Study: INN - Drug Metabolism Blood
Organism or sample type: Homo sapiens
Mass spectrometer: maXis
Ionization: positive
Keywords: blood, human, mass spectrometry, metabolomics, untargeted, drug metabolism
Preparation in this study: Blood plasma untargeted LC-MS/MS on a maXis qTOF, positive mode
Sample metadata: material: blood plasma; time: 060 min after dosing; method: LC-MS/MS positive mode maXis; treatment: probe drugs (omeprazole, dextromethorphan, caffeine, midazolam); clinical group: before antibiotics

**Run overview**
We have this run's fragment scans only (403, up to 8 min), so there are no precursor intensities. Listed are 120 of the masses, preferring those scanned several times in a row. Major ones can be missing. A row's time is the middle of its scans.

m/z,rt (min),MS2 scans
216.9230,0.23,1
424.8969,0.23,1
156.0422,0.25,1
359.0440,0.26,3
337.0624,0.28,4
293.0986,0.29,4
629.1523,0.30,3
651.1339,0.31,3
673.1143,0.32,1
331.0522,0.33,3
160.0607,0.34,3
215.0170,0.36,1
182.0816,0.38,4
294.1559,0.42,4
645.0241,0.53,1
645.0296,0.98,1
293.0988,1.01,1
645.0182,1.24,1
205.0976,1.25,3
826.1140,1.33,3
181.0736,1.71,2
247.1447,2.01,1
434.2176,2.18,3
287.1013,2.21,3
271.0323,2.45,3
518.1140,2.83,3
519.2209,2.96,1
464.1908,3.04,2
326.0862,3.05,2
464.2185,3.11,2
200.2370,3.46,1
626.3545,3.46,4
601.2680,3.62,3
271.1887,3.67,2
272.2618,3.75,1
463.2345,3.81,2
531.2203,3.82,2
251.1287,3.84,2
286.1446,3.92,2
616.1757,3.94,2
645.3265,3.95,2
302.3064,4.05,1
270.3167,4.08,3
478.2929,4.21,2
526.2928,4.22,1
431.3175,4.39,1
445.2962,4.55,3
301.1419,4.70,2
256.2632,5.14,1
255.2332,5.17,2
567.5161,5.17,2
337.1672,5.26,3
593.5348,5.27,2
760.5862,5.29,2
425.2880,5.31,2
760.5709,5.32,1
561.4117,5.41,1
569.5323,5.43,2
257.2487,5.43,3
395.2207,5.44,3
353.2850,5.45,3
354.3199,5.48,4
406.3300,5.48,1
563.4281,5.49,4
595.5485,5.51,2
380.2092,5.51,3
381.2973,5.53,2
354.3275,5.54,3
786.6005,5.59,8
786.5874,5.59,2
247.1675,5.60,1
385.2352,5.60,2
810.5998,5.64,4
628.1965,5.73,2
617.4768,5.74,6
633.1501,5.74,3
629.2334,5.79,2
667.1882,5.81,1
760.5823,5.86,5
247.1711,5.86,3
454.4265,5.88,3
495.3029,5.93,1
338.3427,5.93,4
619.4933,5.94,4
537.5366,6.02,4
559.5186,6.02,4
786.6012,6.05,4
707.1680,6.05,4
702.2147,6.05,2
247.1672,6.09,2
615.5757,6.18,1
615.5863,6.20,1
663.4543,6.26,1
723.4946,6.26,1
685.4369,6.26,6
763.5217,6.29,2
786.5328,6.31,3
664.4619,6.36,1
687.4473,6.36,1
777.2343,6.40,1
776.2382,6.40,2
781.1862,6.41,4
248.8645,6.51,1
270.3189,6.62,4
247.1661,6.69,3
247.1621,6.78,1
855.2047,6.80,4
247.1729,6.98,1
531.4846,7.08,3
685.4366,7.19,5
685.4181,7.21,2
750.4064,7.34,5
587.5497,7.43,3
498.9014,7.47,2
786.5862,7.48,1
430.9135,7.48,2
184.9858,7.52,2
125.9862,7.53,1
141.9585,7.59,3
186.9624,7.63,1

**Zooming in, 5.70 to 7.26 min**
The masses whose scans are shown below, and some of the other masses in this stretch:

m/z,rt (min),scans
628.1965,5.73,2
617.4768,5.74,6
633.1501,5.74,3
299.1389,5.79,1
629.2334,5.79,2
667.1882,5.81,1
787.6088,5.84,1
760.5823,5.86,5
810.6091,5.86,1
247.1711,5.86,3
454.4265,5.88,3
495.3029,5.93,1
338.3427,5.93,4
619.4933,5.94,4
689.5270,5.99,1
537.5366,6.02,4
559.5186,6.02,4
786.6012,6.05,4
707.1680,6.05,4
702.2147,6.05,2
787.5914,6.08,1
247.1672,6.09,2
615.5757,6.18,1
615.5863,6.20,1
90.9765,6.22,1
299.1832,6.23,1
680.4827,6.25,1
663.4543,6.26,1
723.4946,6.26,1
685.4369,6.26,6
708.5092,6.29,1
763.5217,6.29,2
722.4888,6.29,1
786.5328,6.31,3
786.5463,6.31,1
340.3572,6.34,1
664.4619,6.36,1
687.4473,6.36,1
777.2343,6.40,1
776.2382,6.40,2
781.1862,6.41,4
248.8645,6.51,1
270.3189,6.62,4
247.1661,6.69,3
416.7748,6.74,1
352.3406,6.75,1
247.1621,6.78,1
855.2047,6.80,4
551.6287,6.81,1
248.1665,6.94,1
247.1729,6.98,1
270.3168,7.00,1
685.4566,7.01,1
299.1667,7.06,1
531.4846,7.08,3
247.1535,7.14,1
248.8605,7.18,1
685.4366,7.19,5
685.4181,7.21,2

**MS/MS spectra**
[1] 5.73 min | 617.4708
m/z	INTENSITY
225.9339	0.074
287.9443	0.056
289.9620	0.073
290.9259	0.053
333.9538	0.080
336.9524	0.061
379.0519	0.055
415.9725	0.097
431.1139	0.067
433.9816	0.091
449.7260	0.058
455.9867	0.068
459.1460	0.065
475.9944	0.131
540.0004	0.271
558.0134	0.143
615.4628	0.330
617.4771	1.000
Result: Ion formula probably C36H66NaO6+. A better scan would help confirm this.

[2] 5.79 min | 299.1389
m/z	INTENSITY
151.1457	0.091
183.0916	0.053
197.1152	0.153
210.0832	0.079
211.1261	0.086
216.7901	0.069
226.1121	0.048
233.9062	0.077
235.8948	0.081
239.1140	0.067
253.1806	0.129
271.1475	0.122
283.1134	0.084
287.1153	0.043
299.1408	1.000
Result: Ion formula probably C17H19N2O3+. A better scan would help confirm this.

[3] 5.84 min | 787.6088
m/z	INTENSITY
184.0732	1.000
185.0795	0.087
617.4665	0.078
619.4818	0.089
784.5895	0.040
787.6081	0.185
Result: Ion formula probably C44H85NO8P+. What was isolated is the M+1 isotope of that ion. Estimated probability 0.59.

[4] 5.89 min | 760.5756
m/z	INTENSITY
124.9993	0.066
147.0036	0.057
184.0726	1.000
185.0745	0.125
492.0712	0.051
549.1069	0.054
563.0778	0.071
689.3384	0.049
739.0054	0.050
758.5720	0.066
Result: A weak lead: PC 34:2, C42H80NO8P, [M+H]+. What was isolated is the M+2 isotope of that ion. Estimated probability 0.65.

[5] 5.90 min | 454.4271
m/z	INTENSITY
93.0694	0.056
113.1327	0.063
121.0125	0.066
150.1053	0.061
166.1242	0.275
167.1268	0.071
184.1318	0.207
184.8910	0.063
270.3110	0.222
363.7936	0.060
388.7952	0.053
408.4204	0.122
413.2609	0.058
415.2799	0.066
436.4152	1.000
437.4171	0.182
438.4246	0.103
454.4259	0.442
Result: Ion formula probably C28H56NO3+. Estimated probability 0.83.
Annotated peaks:
  454.4259 = C28H56NO3+ (precursor)
  436.4152 = C28H54NO2+ (H2O lost)
  408.4204 = C27H54NO+ (CH2O2 lost)
  184.1318 = C10H18NO2+
  166.1242 = C10H16NO+
  113.1327 = C8H17+
  93.0694 = C7H9+

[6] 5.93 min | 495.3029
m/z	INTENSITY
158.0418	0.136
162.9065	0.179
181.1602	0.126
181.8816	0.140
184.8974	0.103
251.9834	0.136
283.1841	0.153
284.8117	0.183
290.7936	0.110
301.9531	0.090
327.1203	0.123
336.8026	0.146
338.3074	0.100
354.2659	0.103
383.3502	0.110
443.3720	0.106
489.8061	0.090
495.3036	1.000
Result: Ion formula probably C29H45NaO3P+. This ion alone may not settle the call. Some main peaks are unassigned, so the spectrum may be mixed.

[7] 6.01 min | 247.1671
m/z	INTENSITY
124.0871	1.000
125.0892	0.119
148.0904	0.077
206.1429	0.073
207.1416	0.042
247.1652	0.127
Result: Ion formula probably C12H19N6+. A better scan would help confirm this. Estimated probability 0.90.
Annotated peaks:
  247.1652 = C12H19N6+ (precursor)
  124.0871 = C6H10N3+

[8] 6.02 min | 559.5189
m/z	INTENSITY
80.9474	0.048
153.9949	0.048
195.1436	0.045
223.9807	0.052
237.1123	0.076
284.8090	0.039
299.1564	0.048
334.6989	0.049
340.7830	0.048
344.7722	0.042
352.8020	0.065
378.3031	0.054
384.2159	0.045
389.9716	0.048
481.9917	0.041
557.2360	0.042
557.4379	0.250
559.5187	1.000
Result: Ion formula probably C34H68N2NaO2+. This ion alone may not settle the call.

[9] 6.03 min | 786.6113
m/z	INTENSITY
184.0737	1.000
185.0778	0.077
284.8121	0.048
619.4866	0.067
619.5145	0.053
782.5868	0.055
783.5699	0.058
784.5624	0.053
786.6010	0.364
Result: The ion is C44H85NO8P+. A better scan would help confirm this. Estimated probability 0.94.

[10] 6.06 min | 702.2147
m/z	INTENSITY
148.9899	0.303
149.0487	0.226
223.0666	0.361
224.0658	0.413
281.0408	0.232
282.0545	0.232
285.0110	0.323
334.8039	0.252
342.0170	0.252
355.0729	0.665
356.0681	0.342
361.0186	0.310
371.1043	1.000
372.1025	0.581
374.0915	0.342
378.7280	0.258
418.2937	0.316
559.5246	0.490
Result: Likely siloxane background ion. A better scan would help confirm this. Estimated probability 0.92.

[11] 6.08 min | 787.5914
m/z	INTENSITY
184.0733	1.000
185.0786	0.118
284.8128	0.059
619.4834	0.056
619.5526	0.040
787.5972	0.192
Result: Ion formula probably C43H84N2O8P+.
Annotated peaks:
  787.5972 = C43H84N2O8P+ (precursor)
  184.0733 = C5H15NO4P+

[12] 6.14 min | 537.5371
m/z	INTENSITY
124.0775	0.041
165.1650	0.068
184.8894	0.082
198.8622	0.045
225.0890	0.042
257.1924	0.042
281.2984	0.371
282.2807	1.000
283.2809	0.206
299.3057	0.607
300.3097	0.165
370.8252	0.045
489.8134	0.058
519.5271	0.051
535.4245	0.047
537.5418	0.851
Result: [M+H]+ of C34H68N2O2; a weak lead is N-[2-(hexadecanoylamino)ethyl]hexadecanamide, CCCCCCCCCCCCCCCC(=O)NCCNC(=O)CCCCCCCCCCCCCCC or something close to it. Estimated probability 0.64. Class: Fatty Acyls.
Annotated peaks:
  537.5418 = C34H69N2O2+ (precursor)
  519.5271 = C34H67N2O+ (H2O lost)
  299.3057 = C18H39N2O+
  282.2807 = C18H36NO+
  281.2984 = C18H37N2+
  165.1650 = C12H21+
  124.0775 = C7H10NO+

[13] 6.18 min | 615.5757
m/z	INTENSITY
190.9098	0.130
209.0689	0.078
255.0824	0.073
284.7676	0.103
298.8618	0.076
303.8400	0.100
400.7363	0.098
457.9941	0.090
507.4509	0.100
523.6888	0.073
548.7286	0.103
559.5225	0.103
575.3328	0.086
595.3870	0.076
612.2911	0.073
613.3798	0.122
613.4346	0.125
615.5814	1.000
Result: Ion formula probably C38H76N2NaO2+. This ion alone may not settle the call.

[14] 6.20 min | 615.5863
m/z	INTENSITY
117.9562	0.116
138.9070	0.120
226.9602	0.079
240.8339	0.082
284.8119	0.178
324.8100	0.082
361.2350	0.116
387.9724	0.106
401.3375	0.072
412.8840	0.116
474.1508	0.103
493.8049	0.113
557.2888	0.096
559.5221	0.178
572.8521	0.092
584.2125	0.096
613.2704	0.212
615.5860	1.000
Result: Ion formula probably C38H76N2NaO2+. This ion alone may not settle the call.

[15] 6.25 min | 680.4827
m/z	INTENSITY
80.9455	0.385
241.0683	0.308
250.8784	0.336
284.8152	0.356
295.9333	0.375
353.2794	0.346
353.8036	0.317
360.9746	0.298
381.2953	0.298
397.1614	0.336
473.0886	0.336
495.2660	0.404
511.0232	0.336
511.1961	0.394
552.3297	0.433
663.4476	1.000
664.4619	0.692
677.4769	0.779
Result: Ion formula probably C42H67NO4P+. A better scan would help confirm this. Some main peaks are unassigned, so the spectrum may be mixed.

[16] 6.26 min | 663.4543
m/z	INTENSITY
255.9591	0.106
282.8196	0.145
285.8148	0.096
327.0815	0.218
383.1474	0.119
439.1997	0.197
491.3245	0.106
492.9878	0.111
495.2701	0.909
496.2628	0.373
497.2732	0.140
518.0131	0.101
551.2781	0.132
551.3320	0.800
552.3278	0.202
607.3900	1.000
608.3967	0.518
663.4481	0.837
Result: [M+H]+ of C42H63O4P; best candidate, uncertain: Tris(2,4-di-tert-butylphenyl)phosphate, CC(C)(C)c1ccc(OP(=O)(Oc2ccc(C(C)(C)C)cc2C(C)(C)C)Oc2ccc(C(C)(C)C)cc2C(C)(C)C)c(C(C)(C)C)c1. Estimated probability 0.52. Class: Organic phosphoric acids and derivatives.
Annotated peaks:
  663.4481 = C42H64O4P+ (precursor)
  607.3900 = C38H56O4P+ (C4H8 lost)
  551.3320 = C34H48O4P+
  495.2701 = C30H40O4P+
  491.3245 = C29H48O4P+
  439.1997 = C26H32O4P+
Candidates for C42H63O4P [M+H]+, with the chance of each:
  Tris(2,4-di-tert-butylphenyl)phosphate, CC(C)(C)c1ccc(OP(=O)(Oc2ccc(C(C)(C)C)cc2C(C)(C)C)Oc2ccc(C(C)(C)C)cc2C(C)(C)C)c(C(C)(C)C)c1: 52%
  tris(2,6-ditert-butylphenyl) phosphate, CC(C)(C)c1cccc(C(C)(C)C)c1OP(=O)(Oc1c(C(C)(C)C)cccc1C(C)(C)C)Oc1c(C(C)(C)C)cccc1C(C)(C)C: 7%
  none of these: 41%

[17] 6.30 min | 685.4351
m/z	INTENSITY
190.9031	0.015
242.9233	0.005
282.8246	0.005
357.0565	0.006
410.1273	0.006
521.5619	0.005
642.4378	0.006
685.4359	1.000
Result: Elutes with scan 16, and the two masses fit one molecule, C42H63O4P, as [M+H]+ there and [M+Na]+ here. That would make the ion C42H63NaO4P+.

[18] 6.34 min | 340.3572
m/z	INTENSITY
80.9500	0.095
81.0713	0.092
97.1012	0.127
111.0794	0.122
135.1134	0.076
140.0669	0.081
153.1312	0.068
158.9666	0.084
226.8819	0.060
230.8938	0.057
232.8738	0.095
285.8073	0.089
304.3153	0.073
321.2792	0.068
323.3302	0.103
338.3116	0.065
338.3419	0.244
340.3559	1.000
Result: Ion formula probably C22H46NO+. A better scan would help confirm this.

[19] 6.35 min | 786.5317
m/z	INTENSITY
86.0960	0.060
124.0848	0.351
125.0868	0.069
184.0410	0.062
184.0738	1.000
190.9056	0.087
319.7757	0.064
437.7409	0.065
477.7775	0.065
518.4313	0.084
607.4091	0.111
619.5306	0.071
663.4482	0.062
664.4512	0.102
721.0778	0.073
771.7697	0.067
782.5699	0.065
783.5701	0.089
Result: Ion formula probably C42H77NO10P+. A better scan would help confirm this. Estimated probability 0.76.
Annotated peaks:
  619.5306 = C39H71O5+
  607.4091 = C35H60O6P+
  518.4313 = C29H61NO4P+
  184.0410 = C11H6NO2+
  86.0960 = C5H12N+

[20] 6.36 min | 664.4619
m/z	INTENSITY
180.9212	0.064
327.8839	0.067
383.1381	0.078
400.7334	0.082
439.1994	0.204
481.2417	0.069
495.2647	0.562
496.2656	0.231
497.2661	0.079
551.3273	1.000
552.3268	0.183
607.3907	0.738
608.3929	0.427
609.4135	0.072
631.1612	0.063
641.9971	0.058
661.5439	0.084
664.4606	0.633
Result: Ion formula probably C42H64O4P+. What was isolated is the M+1 isotope of that ion. Estimated probability 0.58.

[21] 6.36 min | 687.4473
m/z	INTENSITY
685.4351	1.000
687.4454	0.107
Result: Tentative formulas, best first: C40H63O9+, score 0.21.

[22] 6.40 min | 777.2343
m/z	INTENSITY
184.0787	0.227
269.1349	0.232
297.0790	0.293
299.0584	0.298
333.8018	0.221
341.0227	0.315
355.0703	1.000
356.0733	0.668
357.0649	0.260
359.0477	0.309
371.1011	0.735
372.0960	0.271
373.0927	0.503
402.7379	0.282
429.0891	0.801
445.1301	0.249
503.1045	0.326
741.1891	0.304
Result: Likely siloxane background ion. A better scan would help confirm this. Estimated probability 0.93.

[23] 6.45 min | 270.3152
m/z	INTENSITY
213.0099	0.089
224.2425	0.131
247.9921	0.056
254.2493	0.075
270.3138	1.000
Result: Ion formula probably C18H40N+.

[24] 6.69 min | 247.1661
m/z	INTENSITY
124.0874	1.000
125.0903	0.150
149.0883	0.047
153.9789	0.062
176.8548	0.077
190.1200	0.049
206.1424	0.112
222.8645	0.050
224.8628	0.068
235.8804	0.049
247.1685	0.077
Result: The ion is C12H19N6+. A better scan would help confirm this. Estimated probability 0.97.
Annotated peaks:
  247.1685 = C12H19N6+ (precursor)
  206.1424 = C10H16N5+ (C2H3N lost)
  124.0874 = C6H10N3+

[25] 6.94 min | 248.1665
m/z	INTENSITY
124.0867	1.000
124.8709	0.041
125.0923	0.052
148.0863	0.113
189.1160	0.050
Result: Tentative formulas, best first: C15H22NO2+, score 0.34.

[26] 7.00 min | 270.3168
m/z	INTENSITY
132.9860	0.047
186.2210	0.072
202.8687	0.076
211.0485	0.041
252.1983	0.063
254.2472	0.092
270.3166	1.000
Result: Ion formula probably C18H40N+.

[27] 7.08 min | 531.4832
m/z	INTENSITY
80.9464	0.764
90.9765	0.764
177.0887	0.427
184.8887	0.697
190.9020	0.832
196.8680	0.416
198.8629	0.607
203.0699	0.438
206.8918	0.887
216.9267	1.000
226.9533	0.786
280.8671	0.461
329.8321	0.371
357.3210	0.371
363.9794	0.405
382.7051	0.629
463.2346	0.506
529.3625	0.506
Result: The ion is C32H64N2NaO2+. This ion alone may not settle the call.

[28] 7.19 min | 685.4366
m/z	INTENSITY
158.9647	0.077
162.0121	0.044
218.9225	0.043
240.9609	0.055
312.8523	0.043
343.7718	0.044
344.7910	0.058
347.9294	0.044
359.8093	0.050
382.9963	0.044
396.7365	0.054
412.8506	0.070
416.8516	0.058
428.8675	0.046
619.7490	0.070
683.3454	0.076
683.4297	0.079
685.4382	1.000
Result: Likely siloxane background ion. A better scan would help confirm this. Estimated probability 0.93.

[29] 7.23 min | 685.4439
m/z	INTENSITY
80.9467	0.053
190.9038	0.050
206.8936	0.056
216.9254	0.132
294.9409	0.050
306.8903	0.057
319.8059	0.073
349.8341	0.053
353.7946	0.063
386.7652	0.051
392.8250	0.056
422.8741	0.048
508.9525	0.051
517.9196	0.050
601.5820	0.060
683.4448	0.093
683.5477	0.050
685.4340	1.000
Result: Likely siloxane background ion. A better scan would help confirm this. Estimated probability 0.82.

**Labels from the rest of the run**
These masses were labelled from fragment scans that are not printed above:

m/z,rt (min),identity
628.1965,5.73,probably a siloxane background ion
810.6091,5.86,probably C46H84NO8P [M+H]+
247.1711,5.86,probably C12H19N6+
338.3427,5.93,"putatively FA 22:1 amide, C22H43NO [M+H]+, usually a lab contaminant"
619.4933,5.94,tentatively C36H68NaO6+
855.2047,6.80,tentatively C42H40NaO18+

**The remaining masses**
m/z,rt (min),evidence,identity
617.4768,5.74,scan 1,tentatively C36H66NaO6+
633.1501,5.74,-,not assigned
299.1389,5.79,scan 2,tentatively C17H19N2O3+
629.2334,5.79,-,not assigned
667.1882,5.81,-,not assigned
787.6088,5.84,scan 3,perhaps an isotope peak of C44H85NO8P+
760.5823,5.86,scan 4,perhaps an isotope peak of C42H81NO8P+
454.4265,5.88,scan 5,tentatively C28H56NO3+
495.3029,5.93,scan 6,tentatively C29H45NaO3P+ (the spectrum may be mixed)
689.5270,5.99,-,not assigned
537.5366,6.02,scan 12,"tentatively N-[2-(hexadecanoylamino)ethyl]hexadecanamide or an isomer, C34H68N2O2 [M+H]+, usually a lab contaminant"
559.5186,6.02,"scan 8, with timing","probably [M+Na]+ of the molecule that gives 537.5366 (tentatively N-[2-(hexadecanoylamino)ethyl]hexadecanamide or an isomer), usually a lab contaminant"
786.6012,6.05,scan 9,probably C44H85NO8P+
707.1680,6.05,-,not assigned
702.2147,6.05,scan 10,probably a siloxane background ion
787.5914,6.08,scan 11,tentatively C43H84N2O8P+
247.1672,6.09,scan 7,tentatively C12H19N6+
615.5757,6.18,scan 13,tentatively C38H76N2NaO2+
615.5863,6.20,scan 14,tentatively C38H76N2NaO2+
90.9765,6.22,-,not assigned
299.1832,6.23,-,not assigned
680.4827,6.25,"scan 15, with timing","probably [M+NH4]+ of the molecule that gives 663.4543 (tentatively Tris(2,4-di-tert-butylphenyl)phosphate), usually a lab contaminant"
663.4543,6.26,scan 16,"tentatively Tris(2,4-di-tert-butylphenyl)phosphate, C42H63O4P [M+H]+, usually a lab contaminant"
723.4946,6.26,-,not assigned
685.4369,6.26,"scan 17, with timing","probably [M+Na]+ of the molecule that gives 663.4543 (tentatively Tris(2,4-di-tert-butylphenyl)phosphate), usually a lab contaminant"
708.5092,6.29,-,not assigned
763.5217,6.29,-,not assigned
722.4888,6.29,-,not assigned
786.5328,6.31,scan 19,tentatively C42H77NO10P+
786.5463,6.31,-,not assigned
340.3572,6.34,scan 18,tentatively C22H46NO+
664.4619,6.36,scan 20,perhaps an isotope peak of C42H64O4P+
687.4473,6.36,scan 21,not assigned
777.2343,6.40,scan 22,probably a siloxane background ion
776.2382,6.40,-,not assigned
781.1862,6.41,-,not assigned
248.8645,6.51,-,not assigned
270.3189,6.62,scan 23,tentatively C18H40N+
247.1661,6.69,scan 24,probably C12H19N6+
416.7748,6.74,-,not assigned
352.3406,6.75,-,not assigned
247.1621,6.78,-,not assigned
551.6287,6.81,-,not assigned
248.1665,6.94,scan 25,not assigned
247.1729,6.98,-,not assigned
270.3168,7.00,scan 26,tentatively C18H40N+
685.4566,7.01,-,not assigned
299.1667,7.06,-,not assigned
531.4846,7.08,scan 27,probably C32H64N2NaO2+
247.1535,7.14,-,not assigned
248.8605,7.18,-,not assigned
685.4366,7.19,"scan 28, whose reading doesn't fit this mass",not assigned
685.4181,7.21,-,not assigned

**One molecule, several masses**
- At 6.02 min, 2 masses probably come from one molecule, tentatively N-[2-(hexadecanoylamino)ethyl]hexadecanamide or an isomer (C34H68N2O2), usually a lab contaminant: 537.5366 [M+H]+ and 559.5186 [M+Na]+.
- At 6.26 min, 3 masses probably come from one molecule, tentatively Tris(2,4-di-tert-butylphenyl)phosphate (C42H63O4P), usually a lab contaminant: 663.4543 [M+H]+, 685.4369 [M+Na]+ and 680.4827 [M+NH4]+.